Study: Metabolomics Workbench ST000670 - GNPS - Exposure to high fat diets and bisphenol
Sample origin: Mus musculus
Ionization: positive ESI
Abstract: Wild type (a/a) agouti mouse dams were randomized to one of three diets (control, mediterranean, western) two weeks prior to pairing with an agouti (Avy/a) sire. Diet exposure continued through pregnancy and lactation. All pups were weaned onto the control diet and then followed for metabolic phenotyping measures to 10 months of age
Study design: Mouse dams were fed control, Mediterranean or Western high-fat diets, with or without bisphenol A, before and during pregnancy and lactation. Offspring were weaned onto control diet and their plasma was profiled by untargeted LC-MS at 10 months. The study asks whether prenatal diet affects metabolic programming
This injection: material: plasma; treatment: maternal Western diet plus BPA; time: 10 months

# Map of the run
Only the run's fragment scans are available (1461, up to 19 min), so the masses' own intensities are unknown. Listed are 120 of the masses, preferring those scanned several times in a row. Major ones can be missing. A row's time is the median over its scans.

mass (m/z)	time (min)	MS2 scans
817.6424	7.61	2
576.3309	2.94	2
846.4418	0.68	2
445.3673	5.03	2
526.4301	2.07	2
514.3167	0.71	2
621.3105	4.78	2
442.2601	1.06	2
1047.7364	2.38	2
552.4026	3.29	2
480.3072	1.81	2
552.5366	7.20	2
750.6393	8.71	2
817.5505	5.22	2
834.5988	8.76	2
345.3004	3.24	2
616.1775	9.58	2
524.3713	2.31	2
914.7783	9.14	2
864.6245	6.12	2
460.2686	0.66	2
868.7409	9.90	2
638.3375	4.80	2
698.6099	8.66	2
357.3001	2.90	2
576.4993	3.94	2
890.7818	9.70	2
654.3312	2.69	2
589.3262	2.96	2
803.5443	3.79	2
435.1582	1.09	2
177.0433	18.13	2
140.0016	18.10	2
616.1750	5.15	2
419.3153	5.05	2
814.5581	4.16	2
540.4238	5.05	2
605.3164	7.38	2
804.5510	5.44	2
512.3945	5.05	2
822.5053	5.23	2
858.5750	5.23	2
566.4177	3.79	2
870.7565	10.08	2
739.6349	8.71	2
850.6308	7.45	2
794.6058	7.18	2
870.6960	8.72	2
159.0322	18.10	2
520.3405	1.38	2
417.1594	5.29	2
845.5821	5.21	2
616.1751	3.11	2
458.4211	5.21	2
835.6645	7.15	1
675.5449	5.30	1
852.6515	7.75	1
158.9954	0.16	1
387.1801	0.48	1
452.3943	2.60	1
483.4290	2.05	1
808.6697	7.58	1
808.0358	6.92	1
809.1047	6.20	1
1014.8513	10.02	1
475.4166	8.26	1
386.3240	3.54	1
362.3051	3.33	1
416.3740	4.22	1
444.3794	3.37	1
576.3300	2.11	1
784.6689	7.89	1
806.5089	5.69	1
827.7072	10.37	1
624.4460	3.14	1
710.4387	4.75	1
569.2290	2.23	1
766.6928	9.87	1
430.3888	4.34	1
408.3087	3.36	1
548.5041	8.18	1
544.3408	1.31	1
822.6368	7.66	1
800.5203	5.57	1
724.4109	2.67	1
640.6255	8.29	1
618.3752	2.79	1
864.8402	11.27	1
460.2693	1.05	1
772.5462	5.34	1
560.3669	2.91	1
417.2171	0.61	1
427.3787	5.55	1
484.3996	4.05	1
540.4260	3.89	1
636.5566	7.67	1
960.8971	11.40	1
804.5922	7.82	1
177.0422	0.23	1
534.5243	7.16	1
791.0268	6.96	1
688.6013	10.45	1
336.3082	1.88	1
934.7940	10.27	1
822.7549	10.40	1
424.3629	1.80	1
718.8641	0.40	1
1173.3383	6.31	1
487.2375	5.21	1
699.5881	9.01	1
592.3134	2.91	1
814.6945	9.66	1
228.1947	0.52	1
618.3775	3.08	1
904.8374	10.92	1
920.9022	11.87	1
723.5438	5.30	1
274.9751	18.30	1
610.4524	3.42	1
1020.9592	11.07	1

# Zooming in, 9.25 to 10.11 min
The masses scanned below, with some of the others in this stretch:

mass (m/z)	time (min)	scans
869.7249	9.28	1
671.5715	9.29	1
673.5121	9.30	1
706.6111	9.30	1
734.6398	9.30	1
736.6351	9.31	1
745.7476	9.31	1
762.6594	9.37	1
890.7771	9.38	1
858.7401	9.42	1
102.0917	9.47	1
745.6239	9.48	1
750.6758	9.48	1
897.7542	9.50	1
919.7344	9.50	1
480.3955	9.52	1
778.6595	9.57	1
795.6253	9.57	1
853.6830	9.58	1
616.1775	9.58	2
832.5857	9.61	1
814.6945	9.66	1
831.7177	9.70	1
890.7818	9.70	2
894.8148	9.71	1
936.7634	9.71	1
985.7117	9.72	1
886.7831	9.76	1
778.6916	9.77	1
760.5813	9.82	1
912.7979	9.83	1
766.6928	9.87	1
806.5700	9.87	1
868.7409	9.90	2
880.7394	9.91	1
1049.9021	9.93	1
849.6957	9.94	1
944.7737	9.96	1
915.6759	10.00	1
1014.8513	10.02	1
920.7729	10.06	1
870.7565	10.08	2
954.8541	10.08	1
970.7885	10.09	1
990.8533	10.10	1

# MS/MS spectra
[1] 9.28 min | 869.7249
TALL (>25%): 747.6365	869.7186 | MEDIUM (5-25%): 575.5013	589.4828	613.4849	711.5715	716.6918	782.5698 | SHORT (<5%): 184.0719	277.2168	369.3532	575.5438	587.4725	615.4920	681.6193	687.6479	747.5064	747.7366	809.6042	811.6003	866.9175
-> Ion formula probably C55H97O7+. Another ion of the same compound would help confirm this.

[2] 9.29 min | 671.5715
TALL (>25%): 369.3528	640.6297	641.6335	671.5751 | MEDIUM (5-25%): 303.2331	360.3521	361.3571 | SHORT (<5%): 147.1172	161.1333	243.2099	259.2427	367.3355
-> Ion formula probably C47H75O2+.

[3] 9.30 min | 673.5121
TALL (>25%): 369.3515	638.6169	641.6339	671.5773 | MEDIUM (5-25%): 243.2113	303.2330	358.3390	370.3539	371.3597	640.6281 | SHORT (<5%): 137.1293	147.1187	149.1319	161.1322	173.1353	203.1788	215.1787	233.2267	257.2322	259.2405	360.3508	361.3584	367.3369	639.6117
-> Reads as inorganic or metal-containing ion. A better scan would help confirm this.

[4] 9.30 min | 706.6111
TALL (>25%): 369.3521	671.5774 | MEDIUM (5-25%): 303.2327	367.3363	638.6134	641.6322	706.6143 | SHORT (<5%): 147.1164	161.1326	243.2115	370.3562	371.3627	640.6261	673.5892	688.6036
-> Lipid CE 20:4;O (C47H76O3, [M+NH4]+); chains and positions are not fixed.
Annotated peaks: 303.2327 C20H31O2+; 367.3363 C27H43+; 369.3521 C27H45+; 671.5774 C47H75O2+ (H2O + NH3 lost); 706.6143 precursor

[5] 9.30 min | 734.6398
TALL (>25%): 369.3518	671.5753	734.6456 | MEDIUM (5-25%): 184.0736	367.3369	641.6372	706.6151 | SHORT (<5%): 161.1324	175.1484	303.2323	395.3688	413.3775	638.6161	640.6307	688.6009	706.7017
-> Ion C49H84NO3+, likely [M+NH4]+ of C49H80O3; structure open. Class: Steroids and steroid derivatives.
Ranked candidates for C49H80O3 [M+NH4]+: CCCCCc1oc(C=CCCCCCCCCC(=O)OC2CCC3(C)C(=CCC4C3CCC3(C)C(C(C)CCCC(C)C)CCC43)C2)c(C)c1C (0.21); not listed (0.79)
Annotated peaks: 303.2323 C20H31O2+; 367.3369 C27H43+; 369.3518 C27H45+; 671.5753 C47H75O2+; 706.6151 C47H80NO3+ (C2H4 lost); 734.6456 precursor

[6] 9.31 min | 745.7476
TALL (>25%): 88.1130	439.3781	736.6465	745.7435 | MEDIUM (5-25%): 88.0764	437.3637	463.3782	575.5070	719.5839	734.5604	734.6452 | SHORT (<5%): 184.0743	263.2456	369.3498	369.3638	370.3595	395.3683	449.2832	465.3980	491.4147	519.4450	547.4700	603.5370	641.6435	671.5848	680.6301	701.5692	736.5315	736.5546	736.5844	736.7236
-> Small ions: 88.1130 C5H14N+, 88.0764 C4H10NO+.

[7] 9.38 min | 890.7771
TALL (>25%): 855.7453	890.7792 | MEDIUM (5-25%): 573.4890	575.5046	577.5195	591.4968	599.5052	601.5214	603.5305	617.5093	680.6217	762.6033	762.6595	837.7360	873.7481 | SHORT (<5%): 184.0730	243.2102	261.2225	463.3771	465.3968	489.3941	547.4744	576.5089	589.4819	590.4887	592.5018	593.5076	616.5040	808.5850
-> Composition C55H104NO7+; not identified further. Class: Glycerolipids.
Annotated peaks: 261.2225 C18H29O+; 573.4890 C37H65O4+; 575.5046 C37H67O4+; 577.5195 C37H69O4+; 591.4968 C37H67O5+; 601.5214 C39H69O4+; 680.6217 C42H82NO5+; 762.6595 C47H88NO6+; 837.7360 C55H97O5+ (2 H2O + NH3 lost); 855.7453 C55H99O6+ (H2O + NH3 lost); 890.7792 precursor

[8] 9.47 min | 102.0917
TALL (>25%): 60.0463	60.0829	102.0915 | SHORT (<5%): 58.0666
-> Ion formula probably C5H12NO+.

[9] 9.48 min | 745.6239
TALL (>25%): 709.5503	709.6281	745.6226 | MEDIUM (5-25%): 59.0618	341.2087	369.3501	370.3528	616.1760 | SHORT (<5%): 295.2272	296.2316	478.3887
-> Ion formula probably C42H86N2O6P+. A better scan would help confirm this.

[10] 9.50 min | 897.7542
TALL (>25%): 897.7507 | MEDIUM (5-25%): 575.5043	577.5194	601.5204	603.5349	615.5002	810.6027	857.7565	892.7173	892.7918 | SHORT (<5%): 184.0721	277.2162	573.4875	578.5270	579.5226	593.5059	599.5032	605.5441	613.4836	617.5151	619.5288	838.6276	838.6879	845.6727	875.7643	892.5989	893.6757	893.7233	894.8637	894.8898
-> Ion formula probably C55H102NaO7+.
Annotated peaks: 277.2162 C18H29O2+; 613.4836 C37H66NaO5+; 897.7507 precursor

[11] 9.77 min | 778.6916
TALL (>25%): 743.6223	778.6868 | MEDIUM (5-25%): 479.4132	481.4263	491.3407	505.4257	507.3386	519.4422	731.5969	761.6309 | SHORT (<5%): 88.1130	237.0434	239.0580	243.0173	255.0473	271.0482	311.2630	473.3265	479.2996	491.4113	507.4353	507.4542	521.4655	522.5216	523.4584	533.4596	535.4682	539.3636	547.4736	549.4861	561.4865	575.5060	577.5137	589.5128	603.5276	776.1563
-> Level 3: TG 45:2 | C48H88O6 | [M+NH4]+.
Annotated peaks: 88.1130 C5H14N+; 481.4263 C30H57O4+; 491.4113 C31H55O4+; 505.4257 C32H57O4+; 519.4422 C33H59O4+; 522.5216 C34H68NO2+; 533.4596 C34H61O4+; 547.4736 C35H63O4+; 549.4861 C35H65O4+; 561.4865 C36H65O4+; 575.5060 C37H67O4+; 778.6868 precursor

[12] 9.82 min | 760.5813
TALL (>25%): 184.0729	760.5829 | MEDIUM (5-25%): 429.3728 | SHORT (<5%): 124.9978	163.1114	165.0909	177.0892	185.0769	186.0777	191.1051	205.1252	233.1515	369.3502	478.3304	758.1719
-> Tentatively the lipid PC 34:1 (C42H82NO8P, [M+H]+). A better scan would help confirm this.
Annotated peaks: 165.0909 C10H13O2+; 184.0729 C5H15NO4P+; 369.3502 C27H45+; 760.5829 precursor

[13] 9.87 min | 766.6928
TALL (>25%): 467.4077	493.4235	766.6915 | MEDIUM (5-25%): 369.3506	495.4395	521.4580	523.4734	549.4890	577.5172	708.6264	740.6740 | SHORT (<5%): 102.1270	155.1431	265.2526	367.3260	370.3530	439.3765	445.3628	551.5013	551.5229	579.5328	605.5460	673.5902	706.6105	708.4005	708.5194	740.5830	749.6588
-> Composition C47H92NO6+; not identified further. Class: Glycerolipids.
Annotated peaks: 369.3506 C27H45+; 439.3765 C27H51O4+; 467.4077 C29H55O4+; 493.4235 C31H57O4+; 495.4395 C31H59O4+; 521.4580 C33H61O4+; 523.4734 C33H63O4+; 549.4890 C35H65O4+; 551.5013 C35H67O4+; 577.5172 C37H69O4+; 579.5328 C37H71O4+; 740.6740 C45H90NO6+ (C2H2 lost); 766.6915 precursor

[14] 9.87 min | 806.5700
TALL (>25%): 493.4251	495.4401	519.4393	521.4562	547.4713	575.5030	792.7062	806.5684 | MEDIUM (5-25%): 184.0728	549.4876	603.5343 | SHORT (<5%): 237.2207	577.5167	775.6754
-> Ion formula probably C46H81NO8P+.
Annotated peaks: 184.0728 C5H15NO4P+; 493.4251 C31H57O4+; 495.4401 C31H59O4+; 519.4393 C33H59O4+; 521.4562 C33H61O4+; 547.4713 C35H63O4+; 549.4876 C35H65O4+; 575.5030 C37H67O4+; 577.5167 C37H69O4+; 603.5343 C39H71O4+; 806.5684 precursor

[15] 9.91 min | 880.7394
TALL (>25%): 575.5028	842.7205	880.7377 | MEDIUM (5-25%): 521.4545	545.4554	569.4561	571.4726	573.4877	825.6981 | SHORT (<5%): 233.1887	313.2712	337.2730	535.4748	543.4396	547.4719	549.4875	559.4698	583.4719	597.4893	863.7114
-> Composition C56H98NO6+; not identified further.
Annotated peaks: 521.4545 C33H61O4+; 543.4396 C35H59O4+; 545.4554 C35H61O4+; 569.4561 C37H61O4+; 571.4726 C37H63O4+; 573.4877 C37H65O4+; 575.5028 C37H67O4+; 597.4893 C39H65O4+; 825.6981 C53H93O6+ (C3H5N lost); 842.7205 C53H96NO6+ (C3H2 lost); 880.7377 precursor

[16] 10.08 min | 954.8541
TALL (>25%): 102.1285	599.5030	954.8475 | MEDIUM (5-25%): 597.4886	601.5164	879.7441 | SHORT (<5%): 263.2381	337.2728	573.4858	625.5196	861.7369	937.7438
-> Composition C61H112NO6+; not identified further. Class: Glycerolipids.
Annotated peaks: 263.2381 C18H31O+; 573.4858 C37H65O4+; 597.4886 C39H65O4+; 599.5030 C39H67O4+; 601.5164 C39H69O4+; 625.5196 C41H69O4+; 954.8475 precursor

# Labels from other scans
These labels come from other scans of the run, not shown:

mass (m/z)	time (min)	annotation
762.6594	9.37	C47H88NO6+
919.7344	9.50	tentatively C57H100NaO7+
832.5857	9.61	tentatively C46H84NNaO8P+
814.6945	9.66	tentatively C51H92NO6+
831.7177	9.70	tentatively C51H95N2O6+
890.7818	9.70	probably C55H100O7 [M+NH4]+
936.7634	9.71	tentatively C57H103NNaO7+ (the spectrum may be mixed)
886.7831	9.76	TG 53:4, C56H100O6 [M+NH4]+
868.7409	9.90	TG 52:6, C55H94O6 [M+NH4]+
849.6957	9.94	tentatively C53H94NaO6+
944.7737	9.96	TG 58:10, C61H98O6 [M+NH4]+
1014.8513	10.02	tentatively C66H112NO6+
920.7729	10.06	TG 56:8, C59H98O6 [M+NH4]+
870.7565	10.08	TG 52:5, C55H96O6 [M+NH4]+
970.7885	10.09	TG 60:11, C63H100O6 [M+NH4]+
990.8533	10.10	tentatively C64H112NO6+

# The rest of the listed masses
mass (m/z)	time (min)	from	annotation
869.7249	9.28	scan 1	tentatively C55H97O7+
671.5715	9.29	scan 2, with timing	probably [M+H-H2O]+ of the molecule that gives 706.6111 (CE 20:4;O)
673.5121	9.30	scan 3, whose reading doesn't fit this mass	not assigned
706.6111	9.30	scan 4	CE 20:4;O, C47H76O3 [M+NH4]+
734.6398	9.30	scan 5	probably C49H80O3 [M+NH4]+
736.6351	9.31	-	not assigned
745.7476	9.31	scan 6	not assigned
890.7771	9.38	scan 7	C55H104NO7+
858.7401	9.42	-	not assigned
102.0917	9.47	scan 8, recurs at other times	tentatively C5H12NO+ (perhaps background, or a peak's tail)
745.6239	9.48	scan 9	tentatively C42H86N2O6P+
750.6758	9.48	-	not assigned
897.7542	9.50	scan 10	tentatively C55H102NaO7+
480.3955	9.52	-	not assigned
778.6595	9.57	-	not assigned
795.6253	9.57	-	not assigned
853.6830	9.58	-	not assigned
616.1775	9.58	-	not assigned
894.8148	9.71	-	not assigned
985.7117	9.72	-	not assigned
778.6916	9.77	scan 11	TG 45:2, C48H88O6 [M+NH4]+
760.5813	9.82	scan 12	tentatively PC 34:1, C42H82NO8P [M+H]+
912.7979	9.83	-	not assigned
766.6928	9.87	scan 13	C47H92NO6+
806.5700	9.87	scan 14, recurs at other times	tentatively C46H81NO8P+ (perhaps background, or a peak's tail)
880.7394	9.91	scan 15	C56H98NO6+
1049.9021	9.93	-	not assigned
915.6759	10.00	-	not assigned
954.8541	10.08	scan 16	C61H112NO6+

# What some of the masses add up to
- At 9.30 min, 2 masses probably come from one molecule, CE 20:4;O (C47H76O3): 706.6111 [M+NH4]+ and 671.5715 [M+H-H2O]+.